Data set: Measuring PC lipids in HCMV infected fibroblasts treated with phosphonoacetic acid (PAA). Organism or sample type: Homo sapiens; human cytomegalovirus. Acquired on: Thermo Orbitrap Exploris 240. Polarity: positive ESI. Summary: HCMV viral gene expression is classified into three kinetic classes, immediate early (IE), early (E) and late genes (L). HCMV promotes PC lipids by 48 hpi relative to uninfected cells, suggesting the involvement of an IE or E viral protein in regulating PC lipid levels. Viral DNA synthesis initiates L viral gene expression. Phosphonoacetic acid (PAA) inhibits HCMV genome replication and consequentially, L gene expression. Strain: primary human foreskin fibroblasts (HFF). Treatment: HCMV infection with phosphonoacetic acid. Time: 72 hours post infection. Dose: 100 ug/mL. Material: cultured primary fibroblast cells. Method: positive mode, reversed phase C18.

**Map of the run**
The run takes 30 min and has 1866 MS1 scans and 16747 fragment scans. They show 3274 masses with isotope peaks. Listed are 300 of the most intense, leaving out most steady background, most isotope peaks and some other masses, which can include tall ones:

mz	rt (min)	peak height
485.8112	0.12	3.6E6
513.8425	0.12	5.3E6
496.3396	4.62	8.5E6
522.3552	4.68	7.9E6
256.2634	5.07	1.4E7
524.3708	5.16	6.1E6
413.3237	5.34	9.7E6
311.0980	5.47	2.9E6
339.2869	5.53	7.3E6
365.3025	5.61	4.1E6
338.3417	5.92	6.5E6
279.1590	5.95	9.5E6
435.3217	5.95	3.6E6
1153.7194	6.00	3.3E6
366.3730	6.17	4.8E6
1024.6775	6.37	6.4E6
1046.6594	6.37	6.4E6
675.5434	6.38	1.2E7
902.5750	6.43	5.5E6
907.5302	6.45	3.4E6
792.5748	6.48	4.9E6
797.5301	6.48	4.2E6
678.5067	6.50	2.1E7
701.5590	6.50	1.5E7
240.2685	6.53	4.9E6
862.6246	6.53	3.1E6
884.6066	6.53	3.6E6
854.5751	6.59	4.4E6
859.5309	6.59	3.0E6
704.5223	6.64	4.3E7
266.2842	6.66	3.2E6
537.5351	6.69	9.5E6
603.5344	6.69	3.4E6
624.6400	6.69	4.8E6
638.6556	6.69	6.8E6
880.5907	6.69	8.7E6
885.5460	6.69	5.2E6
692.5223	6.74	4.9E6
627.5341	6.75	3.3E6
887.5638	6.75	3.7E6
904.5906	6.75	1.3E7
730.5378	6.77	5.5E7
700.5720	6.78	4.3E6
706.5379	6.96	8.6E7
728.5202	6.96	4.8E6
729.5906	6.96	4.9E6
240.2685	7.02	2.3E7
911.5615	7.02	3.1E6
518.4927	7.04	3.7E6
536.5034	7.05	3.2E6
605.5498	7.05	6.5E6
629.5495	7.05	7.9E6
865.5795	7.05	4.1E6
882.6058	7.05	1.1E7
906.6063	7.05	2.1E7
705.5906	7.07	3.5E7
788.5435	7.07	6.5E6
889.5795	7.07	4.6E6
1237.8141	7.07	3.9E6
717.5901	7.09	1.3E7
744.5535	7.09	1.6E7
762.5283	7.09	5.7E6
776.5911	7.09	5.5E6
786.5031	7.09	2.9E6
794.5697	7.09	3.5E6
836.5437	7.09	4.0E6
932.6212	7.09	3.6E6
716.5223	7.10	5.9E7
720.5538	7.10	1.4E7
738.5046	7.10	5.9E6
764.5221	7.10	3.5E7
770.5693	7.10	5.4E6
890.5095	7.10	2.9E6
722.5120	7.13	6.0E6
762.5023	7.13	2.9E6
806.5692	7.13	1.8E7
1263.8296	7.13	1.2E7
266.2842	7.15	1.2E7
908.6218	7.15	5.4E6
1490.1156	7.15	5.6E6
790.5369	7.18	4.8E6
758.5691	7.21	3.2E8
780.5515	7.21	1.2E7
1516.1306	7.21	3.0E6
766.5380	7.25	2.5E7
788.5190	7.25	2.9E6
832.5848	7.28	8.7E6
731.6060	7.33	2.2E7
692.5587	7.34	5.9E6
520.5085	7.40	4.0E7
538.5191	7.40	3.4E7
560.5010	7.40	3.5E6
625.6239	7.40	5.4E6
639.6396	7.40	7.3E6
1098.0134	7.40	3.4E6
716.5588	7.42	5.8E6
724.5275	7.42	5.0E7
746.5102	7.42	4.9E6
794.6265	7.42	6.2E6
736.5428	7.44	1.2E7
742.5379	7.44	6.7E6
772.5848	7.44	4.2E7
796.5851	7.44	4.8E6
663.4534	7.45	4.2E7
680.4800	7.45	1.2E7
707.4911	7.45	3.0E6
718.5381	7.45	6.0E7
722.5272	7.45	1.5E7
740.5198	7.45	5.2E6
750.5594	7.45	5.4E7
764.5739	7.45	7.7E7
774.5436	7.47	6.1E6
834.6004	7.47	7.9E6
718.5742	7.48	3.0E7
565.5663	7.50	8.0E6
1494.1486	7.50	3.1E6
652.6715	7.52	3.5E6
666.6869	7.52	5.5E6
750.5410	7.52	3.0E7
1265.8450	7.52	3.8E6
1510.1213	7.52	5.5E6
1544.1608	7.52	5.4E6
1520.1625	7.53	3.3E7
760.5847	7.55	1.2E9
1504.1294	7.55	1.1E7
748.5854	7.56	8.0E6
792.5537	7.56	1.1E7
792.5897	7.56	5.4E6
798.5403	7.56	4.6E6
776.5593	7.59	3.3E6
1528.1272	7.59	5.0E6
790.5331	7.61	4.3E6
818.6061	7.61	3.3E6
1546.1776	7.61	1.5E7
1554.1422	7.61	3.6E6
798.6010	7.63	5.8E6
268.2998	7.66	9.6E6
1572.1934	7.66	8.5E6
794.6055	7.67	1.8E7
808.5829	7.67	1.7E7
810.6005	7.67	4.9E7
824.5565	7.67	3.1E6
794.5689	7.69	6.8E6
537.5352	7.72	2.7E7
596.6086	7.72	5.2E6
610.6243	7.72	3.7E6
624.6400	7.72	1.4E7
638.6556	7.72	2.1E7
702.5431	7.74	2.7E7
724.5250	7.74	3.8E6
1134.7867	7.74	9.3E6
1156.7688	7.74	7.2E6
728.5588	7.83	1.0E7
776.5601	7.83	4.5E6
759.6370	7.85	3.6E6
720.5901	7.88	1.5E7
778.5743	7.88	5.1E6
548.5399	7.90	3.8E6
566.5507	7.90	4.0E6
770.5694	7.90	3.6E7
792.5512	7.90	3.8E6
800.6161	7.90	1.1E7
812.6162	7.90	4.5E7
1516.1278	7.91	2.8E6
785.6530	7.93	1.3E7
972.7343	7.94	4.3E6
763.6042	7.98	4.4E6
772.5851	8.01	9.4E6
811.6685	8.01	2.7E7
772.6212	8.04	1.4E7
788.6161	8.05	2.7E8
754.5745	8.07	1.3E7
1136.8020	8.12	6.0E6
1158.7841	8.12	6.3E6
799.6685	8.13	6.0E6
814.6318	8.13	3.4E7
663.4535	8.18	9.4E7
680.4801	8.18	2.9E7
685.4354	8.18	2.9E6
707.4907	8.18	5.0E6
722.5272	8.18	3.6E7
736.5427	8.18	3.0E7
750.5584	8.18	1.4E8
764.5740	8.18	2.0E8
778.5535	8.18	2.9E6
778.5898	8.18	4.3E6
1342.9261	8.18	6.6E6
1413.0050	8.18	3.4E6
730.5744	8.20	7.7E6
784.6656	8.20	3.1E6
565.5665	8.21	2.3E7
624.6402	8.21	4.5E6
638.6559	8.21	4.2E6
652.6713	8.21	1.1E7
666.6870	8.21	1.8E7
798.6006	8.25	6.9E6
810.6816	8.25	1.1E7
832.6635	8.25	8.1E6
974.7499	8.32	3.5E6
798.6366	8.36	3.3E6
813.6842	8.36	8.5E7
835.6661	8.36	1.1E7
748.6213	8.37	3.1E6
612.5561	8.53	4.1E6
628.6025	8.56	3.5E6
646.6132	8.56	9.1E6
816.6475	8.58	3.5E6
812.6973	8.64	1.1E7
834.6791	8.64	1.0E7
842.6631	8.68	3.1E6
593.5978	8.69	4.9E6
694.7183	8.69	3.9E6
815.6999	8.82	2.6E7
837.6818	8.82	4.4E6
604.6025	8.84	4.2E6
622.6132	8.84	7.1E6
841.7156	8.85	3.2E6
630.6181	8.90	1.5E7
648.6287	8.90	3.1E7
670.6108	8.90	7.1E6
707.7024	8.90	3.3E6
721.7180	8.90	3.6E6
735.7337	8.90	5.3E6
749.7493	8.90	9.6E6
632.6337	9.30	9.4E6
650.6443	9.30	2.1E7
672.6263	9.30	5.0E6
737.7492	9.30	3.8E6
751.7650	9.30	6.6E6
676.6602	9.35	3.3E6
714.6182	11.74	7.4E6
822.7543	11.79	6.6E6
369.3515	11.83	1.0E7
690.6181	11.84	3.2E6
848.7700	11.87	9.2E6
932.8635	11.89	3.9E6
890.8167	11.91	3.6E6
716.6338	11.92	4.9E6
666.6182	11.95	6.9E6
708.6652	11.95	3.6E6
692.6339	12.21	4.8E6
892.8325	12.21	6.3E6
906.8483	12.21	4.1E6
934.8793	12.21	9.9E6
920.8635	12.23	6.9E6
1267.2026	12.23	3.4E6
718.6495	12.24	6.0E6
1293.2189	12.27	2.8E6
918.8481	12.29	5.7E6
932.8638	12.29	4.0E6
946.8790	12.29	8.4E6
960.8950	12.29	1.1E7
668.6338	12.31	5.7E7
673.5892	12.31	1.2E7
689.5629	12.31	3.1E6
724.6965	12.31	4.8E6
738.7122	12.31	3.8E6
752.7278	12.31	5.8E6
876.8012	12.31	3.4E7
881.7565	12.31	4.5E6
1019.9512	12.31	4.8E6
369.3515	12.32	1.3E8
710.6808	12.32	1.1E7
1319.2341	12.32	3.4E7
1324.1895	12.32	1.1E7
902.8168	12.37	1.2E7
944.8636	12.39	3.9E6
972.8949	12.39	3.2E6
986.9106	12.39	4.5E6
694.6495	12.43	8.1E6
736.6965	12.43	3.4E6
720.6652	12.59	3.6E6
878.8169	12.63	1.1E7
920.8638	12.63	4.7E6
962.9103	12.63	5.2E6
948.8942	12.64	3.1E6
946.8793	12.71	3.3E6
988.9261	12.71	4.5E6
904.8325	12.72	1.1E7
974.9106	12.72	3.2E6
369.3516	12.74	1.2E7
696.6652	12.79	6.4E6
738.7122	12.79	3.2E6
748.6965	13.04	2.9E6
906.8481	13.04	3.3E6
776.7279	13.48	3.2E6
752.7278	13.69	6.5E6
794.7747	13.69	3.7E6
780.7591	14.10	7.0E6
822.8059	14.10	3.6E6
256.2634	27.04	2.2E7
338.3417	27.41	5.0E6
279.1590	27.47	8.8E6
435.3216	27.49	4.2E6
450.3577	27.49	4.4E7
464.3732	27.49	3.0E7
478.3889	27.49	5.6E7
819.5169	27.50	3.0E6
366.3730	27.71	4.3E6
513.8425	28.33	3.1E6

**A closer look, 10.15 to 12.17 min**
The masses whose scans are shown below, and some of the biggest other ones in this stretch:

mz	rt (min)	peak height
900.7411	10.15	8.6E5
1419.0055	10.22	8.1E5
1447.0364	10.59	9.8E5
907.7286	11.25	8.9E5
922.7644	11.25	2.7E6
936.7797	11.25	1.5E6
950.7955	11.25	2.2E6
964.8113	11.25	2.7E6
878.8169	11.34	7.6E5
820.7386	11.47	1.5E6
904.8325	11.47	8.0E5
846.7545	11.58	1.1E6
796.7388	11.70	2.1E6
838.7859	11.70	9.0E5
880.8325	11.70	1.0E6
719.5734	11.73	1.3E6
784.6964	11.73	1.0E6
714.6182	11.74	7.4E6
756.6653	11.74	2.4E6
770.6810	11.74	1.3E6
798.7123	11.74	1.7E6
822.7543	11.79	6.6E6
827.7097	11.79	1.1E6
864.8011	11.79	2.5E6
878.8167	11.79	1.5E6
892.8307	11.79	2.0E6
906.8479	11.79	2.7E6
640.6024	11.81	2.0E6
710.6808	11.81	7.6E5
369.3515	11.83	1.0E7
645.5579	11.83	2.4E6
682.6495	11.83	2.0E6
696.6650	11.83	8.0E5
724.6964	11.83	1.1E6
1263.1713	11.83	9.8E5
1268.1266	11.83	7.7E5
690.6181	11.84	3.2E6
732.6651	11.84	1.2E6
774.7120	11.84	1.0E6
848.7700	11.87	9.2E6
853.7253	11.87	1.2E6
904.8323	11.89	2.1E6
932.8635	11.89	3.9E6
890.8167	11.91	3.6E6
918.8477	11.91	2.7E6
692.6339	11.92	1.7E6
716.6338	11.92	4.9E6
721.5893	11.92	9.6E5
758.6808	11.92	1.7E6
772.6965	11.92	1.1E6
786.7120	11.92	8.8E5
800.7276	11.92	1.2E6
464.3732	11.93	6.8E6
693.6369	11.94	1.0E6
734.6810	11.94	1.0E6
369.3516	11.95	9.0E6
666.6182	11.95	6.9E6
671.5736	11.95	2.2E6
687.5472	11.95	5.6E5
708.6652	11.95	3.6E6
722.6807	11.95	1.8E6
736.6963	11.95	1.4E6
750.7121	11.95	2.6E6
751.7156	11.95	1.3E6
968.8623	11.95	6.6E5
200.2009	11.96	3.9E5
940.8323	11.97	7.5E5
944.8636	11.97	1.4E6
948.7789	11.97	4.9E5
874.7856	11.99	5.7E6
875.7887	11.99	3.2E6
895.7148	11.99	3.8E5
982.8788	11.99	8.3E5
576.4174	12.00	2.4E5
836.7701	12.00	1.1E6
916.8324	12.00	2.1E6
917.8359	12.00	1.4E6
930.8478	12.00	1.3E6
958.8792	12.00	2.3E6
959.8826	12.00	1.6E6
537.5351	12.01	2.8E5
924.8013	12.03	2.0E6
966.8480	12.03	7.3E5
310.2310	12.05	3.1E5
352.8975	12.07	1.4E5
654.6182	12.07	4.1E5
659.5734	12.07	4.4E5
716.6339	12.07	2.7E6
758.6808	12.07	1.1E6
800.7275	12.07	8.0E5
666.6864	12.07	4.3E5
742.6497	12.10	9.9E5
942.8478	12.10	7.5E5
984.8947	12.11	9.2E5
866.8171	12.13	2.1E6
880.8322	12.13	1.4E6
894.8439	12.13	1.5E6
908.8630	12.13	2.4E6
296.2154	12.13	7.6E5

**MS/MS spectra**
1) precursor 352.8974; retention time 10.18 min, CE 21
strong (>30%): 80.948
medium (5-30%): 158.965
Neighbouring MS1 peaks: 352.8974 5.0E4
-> Reads as salt cluster ion (C4O4ClF6Na4+).

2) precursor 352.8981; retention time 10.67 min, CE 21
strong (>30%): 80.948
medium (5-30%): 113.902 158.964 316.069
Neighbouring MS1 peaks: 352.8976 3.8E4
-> Likely inorganic or metal-containing ion.

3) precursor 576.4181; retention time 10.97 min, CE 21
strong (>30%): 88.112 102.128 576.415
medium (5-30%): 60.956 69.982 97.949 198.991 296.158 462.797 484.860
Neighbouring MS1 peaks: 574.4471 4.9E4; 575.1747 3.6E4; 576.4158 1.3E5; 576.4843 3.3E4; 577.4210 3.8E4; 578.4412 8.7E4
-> No annotation.

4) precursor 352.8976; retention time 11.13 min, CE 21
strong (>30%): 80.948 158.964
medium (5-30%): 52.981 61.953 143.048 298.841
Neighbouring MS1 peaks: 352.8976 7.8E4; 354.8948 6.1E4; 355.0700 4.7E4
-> Likely inorganic or metal-containing ion.

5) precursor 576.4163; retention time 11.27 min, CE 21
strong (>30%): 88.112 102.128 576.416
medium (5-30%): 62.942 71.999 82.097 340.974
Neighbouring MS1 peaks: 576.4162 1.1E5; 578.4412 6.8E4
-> Ranked ion formulas (unconfirmed): C36H54N3O3+ 0.11.

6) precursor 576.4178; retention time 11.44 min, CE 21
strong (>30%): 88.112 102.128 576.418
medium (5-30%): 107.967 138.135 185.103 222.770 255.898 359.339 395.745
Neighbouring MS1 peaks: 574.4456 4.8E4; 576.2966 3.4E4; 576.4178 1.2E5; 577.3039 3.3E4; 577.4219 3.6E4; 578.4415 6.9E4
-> Unassigned.

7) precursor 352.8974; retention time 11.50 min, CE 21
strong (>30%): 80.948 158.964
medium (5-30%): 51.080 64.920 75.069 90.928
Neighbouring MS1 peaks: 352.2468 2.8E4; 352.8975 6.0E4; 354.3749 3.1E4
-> Likely inorganic or metal-containing ion.

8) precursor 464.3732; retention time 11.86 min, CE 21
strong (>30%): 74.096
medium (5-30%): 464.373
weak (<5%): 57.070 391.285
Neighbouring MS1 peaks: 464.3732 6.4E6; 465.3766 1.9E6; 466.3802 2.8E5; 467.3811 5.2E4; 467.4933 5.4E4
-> Best ion formula, uncertain: C28H50NO4+.
Assigned peaks: 74.096 = C4H12N+; 464.373 = C28H50NO4+ precursor

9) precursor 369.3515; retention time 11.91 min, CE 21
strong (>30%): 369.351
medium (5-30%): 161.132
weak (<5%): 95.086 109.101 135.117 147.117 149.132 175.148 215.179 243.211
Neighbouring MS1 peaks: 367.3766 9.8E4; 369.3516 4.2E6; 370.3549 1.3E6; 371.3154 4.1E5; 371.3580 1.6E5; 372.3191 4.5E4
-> Composition C27H45+; not identified further. Likely class: Steroids and steroid derivatives. Possibly formed in the source.
Assigned peaks: 95.086 = C7H11+; 109.101 = C8H13+; 135.117 = C10H15+; 147.117 = C11H15+; 149.132 = C11H17+; 161.132 = C12H17+; 175.148 = C13H19+; 215.179 = C16H23+; 243.211 = C18H27+; 369.351 = C27H45+ precursor

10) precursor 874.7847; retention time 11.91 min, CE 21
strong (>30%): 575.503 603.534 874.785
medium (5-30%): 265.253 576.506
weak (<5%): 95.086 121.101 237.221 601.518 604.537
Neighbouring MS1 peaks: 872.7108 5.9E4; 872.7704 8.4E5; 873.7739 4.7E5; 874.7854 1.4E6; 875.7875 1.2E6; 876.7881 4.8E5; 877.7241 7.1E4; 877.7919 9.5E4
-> [M+NH4]+ of TG 52:3, C55H100O6 (rule-based lipid annotation). Only the total of carbons and double bonds is known.
Assigned peaks: 95.086 = C7H11+; 265.253 = C18H33O+; 575.503 = C37H67O4+; 601.518 = C39H69O4+; 603.534 = C39H71O4+; 874.785 = C55H104NO6+ precursor

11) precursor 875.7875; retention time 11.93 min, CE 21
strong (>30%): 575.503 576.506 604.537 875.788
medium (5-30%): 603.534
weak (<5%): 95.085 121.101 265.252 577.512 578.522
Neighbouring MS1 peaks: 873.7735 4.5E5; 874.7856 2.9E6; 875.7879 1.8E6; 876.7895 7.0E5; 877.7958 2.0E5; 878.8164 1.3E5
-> Composition C55H104NO6+; not identified further. The selected precursor is its M+1 isotope peak.

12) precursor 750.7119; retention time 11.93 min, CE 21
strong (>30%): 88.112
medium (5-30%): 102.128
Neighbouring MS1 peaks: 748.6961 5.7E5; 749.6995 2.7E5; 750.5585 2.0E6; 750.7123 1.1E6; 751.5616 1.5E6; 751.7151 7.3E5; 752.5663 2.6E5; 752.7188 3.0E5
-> Best ion formula, uncertain: C51H92NO2+. The spectrum may be mixed.

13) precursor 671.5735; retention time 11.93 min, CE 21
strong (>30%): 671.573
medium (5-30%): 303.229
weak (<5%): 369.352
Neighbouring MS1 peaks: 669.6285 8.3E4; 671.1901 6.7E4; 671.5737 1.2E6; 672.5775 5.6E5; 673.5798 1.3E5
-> A weak lead: CE 18:2, C45H76O2, [M+Na]+.
Assigned peaks: 303.229 = C18H32NaO2+; 369.352 = C27H45+; 671.573 = C45H76NaO2+ precursor

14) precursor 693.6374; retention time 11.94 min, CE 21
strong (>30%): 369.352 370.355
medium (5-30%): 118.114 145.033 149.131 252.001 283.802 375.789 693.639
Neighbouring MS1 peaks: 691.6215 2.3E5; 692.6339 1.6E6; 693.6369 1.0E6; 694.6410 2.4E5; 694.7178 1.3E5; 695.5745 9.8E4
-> Composition C47H82NO2+; not identified further. The selected precursor is its M+1 isotope peak.

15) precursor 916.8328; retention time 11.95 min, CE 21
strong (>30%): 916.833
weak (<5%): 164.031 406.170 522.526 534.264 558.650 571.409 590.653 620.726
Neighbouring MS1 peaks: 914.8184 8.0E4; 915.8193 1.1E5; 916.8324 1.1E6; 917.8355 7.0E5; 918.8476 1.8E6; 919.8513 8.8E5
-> Best ion formula, uncertain: C58H110NO6+.

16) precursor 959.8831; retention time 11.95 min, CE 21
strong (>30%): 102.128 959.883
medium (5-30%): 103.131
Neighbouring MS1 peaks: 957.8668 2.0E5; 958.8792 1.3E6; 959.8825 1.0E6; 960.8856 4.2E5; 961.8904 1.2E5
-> Best ion formula, uncertain: C61H116NO6+. The selected precursor is its M+1 isotope peak.

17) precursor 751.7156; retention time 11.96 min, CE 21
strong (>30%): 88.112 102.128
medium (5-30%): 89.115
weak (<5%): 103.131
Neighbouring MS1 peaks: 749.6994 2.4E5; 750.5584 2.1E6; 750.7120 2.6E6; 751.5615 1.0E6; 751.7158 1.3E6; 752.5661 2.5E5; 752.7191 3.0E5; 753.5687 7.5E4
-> Best ion formula, uncertain: C51H92NO2+. The selected precursor is its M+1 isotope peak.

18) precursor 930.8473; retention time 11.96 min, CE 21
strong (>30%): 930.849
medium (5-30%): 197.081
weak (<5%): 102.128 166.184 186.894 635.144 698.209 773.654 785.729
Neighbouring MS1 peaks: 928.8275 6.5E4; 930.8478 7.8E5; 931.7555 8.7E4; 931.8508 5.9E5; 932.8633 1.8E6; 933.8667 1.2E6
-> Best ion formula, uncertain: C59H112NO6+.

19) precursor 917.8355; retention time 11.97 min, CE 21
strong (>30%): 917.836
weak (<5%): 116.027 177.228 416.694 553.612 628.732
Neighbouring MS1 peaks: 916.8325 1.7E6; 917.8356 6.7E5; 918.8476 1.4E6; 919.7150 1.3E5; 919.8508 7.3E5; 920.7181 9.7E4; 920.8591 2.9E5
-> Best ion formula, uncertain: C58H110NO6+. The selected precursor is its M+1 isotope peak.

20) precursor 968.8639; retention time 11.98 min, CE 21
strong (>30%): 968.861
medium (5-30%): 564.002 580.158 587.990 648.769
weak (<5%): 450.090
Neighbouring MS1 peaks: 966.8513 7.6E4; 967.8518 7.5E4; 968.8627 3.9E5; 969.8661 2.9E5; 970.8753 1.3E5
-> Best ion formula, uncertain: C62H114NO6+. This scan alone may not settle the call.

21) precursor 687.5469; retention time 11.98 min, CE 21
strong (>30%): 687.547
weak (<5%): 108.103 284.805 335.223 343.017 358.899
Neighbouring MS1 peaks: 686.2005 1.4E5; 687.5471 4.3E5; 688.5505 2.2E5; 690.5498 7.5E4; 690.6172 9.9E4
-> Appears at about the same time as scan 13, and together they fit one molecule, C45H76O2, as [M+Na]+ there and [M+K]+ here. The ion is then C45H76KO2+.

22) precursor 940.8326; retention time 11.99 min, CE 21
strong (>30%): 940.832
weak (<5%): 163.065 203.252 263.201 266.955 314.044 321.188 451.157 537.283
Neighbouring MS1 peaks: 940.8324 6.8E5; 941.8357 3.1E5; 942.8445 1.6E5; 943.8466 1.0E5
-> Best ion formula, uncertain: C60H110NO6+.

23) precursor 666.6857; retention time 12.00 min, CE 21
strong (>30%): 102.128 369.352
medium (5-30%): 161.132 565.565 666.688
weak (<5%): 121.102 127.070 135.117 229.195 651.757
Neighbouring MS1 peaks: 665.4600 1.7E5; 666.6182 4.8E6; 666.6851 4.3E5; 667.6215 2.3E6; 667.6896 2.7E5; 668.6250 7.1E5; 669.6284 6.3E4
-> No annotation. The spectrum may be mixed.

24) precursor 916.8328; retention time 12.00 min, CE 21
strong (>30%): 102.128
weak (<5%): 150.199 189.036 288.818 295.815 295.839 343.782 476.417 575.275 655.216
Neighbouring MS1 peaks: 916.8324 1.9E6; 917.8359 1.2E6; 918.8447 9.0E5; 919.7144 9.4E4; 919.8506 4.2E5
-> Composition C58H110NO6+; not identified further.

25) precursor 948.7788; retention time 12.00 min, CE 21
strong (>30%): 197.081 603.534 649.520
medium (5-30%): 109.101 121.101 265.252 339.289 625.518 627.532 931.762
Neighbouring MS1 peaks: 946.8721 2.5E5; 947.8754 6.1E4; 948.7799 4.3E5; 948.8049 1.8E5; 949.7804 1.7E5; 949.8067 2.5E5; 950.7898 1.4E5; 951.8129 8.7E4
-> Unknown.

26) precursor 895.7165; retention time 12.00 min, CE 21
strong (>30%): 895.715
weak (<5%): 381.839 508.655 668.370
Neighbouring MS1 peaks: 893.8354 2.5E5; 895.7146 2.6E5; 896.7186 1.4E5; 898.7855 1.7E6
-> Comes out with scan 10, and together they fit one molecule, C55H100O6, as [M+NH4]+ there and [M+K]+ here. That would make the ion C55H100KO6+.

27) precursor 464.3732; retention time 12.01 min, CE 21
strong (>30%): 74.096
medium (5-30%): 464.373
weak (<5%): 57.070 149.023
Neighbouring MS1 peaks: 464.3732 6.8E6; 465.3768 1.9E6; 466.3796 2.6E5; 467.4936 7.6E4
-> Best ion formula, uncertain: C28H50NO4+.
Assigned peaks: 74.096 = C4H12N+; 464.373 = C28H50NO4+ precursor

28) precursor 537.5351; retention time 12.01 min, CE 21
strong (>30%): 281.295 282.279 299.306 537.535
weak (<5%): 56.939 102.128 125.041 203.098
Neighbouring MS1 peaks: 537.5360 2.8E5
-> [M+H]+ of C34H68N2O2; probably N-[2-(hexadecanoylamino)ethyl]hexadecanamide, CCCCCCCCCCCCCCCC(=O)NCCNC(=O)CCCCCCCCCCCCCCC or a near isomer.
Assigned peaks: 102.128 = C6H16N+; 281.295 = C18H37N2+; 282.279 = C18H36NO+; 299.306 = C18H39N2O+; 537.535 = C34H69N2O2+ precursor

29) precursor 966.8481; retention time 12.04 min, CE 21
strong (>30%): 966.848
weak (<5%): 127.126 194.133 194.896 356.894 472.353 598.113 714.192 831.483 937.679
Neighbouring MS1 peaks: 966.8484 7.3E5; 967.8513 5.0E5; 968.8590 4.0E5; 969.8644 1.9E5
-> Best ion formula, uncertain: C62H112NO6+. This scan alone may not settle the call.

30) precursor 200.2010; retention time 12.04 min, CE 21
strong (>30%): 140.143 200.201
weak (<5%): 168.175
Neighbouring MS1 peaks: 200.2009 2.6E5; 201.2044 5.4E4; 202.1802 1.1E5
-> Likely formula C12H25NO ([M+H]+, ion C12H26NO+).
Assigned peaks: 140.143 = C9H18N+ (C3H8O lost); 200.201 = C12H26NO+ precursor

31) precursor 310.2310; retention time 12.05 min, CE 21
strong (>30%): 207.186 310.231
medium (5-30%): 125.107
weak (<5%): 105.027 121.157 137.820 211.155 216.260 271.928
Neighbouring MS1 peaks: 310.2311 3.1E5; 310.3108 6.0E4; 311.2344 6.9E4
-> [M+H]+ of C17H31N3S; best candidate, uncertain: N,N'-dicyclohexylthiomorpholine-4-carboximidamide, C1CCC(N=C(NC2CCCCC2)N2CCSCC2)CC1. This scan alone may not settle the call.
Chance of each structure for C17H31N3S [M+H]+: 0.52 N,N'-dicyclohexylthiomorpholine-4-carboximidamide, C1CCC(N=C(NC2CCCCC2)N2CCSCC2)CC1; 0.48 none of these
Assigned peaks: 125.107 = C7H13N2+; 207.186 = C13H23N2+; 310.231 = C17H32N3S+ precursor

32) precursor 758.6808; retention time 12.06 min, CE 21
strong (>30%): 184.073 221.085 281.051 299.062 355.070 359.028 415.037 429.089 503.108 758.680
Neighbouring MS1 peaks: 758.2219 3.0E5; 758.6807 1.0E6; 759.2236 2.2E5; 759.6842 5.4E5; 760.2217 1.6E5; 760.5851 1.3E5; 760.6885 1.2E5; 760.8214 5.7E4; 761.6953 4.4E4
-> No annotation.

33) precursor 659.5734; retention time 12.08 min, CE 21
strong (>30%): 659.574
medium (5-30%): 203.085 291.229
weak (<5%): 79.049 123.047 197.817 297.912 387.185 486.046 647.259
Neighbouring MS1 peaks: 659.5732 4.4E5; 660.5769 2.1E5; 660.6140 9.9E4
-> Best ion formula, uncertain: C44H76NaO2+. This ion alone may not settle the call.

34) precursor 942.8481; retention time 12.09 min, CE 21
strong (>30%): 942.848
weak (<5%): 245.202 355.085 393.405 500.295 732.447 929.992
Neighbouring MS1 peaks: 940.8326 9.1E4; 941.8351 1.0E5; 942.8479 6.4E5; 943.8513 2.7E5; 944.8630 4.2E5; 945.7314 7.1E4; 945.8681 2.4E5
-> Best ion formula, uncertain: C58H113NNaO6+. This ion alone may not settle the call.

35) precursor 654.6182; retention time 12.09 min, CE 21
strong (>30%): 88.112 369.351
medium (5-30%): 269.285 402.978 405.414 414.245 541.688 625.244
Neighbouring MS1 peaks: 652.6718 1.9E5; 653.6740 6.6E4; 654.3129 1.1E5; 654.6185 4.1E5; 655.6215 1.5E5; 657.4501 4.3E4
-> Best ion formula, uncertain: C44H80NO2+.

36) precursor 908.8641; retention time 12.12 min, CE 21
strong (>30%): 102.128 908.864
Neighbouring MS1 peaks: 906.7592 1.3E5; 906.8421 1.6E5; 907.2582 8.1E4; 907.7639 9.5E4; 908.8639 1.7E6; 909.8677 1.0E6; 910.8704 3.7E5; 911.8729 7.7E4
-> Composition C57H114NO6+; not identified further. This scan alone may not settle the call.

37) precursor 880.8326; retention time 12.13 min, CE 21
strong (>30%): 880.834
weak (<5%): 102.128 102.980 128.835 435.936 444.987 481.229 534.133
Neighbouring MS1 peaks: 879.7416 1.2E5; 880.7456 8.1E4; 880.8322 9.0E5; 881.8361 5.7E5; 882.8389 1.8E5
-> Best ion formula, uncertain: C55H110NO6+. This scan alone may not settle the call.

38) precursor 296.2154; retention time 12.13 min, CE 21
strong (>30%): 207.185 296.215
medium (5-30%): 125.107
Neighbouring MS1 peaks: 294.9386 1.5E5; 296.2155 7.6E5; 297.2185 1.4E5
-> Best ion formula, uncertain: C16H30N3S+.
Assigned peaks: 125.107 = C7H13N2+; 207.185 = C13H23N2+ (C3H7NS lost); 296.215 = C16H30N3S+ precursor

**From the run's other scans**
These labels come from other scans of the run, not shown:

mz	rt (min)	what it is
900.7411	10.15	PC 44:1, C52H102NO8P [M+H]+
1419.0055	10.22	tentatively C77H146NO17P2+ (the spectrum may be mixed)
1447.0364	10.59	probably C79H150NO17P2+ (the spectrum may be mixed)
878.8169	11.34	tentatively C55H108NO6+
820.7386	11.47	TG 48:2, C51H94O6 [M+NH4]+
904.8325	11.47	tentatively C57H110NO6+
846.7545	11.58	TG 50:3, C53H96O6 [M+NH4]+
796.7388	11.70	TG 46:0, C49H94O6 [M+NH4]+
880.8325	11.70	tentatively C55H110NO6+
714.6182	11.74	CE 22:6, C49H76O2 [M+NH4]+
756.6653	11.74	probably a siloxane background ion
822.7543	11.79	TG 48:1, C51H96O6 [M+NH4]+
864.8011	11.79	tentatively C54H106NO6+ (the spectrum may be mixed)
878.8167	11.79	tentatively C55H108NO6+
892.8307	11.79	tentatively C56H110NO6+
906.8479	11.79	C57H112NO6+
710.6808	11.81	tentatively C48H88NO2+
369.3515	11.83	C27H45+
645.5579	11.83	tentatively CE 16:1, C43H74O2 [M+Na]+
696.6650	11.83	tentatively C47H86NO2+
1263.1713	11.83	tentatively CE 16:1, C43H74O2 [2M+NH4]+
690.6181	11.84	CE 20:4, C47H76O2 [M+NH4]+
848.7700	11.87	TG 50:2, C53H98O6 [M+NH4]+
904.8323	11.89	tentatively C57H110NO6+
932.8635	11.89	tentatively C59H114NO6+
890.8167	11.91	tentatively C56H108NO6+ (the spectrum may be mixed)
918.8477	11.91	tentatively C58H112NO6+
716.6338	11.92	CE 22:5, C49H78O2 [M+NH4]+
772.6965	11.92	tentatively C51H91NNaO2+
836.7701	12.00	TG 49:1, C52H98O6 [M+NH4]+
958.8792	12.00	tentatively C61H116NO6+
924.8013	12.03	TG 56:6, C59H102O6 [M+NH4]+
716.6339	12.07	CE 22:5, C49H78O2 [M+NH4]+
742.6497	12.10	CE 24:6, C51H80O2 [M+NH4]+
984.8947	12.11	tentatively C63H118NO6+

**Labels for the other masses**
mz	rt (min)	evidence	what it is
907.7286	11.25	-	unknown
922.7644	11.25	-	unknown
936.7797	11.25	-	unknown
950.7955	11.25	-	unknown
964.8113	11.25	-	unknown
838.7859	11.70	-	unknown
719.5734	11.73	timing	probably [M+Na]+ of the molecule that gives 714.6182 (CE 22:6)
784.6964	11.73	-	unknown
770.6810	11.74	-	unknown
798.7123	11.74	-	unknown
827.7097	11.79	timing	probably [M+Na]+ of the molecule that gives 822.7543 (TG 48:1)
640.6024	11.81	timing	probably [M+NH4]+ of the molecule that gives 645.5579 (tentatively CE 16:1)
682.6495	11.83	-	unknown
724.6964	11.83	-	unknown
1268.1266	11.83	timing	probably [2M+Na]+ of the molecule that gives 645.5579 (tentatively CE 16:1)
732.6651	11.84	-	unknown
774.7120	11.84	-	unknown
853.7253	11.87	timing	probably [M+Na]+ of the molecule that gives 848.7700 (TG 50:2)
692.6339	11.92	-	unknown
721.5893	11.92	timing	probably [M+Na]+ of the molecule that gives 716.6338 (CE 22:5)
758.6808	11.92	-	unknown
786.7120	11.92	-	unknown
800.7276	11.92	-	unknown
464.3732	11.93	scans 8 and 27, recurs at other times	tentatively C28H50NO4+ (perhaps background, or a peak's tail)
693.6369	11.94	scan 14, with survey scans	probably an isotope peak of 692.6339
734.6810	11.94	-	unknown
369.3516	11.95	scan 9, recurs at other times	C27H45+ (perhaps background, or a peak's tail)
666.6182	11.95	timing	probably [M+NH4]+ of the molecule that gives 671.5736 (tentatively CE 18:2)
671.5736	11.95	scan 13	tentatively CE 18:2, C45H76O2 [M+Na]+
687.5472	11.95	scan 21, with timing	probably [M+K]+ of the molecule that gives 671.5736 (tentatively CE 18:2)
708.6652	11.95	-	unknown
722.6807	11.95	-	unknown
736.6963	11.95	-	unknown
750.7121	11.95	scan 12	tentatively C51H92NO2+ (the spectrum may be mixed)
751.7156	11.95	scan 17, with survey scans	probably an isotope peak of 750.7121
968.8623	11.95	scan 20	tentatively C62H114NO6+
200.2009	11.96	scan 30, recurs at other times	probably C12H25NO [M+H]+ (perhaps background, or a peak's tail)
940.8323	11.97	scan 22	tentatively C60H110NO6+
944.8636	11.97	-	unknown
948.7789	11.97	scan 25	unknown
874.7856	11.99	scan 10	TG 52:3, C55H100O6 [M+NH4]+
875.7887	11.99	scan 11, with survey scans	probably an isotope peak of 874.7856
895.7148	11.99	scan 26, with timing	probably [M+K]+ of the molecule that gives 874.7856 (TG 52:3)
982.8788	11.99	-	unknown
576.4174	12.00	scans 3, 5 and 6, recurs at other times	unknown (perhaps background, or a peak's tail)
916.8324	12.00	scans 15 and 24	tentatively C58H110NO6+
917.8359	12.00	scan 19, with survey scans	probably an isotope peak of 916.8324
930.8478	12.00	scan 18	tentatively C59H112NO6+
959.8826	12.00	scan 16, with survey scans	probably an isotope peak of 958.8792
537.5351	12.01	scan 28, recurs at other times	likely N-[2-(hexadecanoylamino)ethyl]hexadecanamide or an isomer, C34H68N2O2 [M+H]+, usually a lab contaminant (perhaps background, or a peak's tail)
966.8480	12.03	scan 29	tentatively C62H112NO6+
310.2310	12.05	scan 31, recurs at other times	tentatively N,N'-dicyclohexylthiomorpholine-4-carboximidamide, C17H31N3S [M+H]+ (perhaps background, or a peak's tail)
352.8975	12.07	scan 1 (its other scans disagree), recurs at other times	probably a salt cluster ion (perhaps background, or a peak's tail)
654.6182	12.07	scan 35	tentatively C44H80NO2+
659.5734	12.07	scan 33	tentatively C44H76NaO2+
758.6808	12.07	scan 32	unknown
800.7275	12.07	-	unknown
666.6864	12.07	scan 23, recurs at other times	unknown (perhaps background, or a peak's tail)
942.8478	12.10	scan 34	tentatively C58H113NNaO6+
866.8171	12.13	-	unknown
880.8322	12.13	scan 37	tentatively C55H110NO6+
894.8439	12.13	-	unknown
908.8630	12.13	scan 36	probably C57H114NO6+
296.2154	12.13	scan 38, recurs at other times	tentatively C16H30N3S+ (perhaps background, or a peak's tail)

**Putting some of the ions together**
- At 11.74 min, 2 masses probably come from one molecule, CE 22:6 (C49H76O2): 714.6182 [M+NH4]+ and 719.5734 [M+Na]+.
- At 11.79 min, 2 masses probably come from one molecule, TG 48:1 (C51H96O6): 822.7543 [M+NH4]+ and 827.7097 [M+Na]+.
- At 11.83 min, 3 masses probably come from one molecule, tentatively CE 16:1 (C43H74O2): 645.5579 [M+Na]+, 640.6024 [M+NH4]+ and 1268.1266 [2M+Na]+.
- At 11.87 min, 2 masses probably come from one molecule, TG 50:2 (C53H98O6): 848.7700 [M+NH4]+ and 853.7253 [M+Na]+.
- At 11.92 min, 2 masses probably come from one molecule, CE 22:5 (C49H78O2): 716.6338 [M+NH4]+ and 721.5893 [M+Na]+.
- At 11.95 min, 3 masses probably come from one molecule, tentatively CE 18:2 (C45H76O2): 671.5736 [M+Na]+, 666.6182 [M+NH4]+ and 687.5472 [M+K]+.
- At 11.99 min, 2 masses probably come from one molecule, TG 52:3 (C55H100O6): 874.7856 [M+NH4]+ and 895.7148 [M+K]+.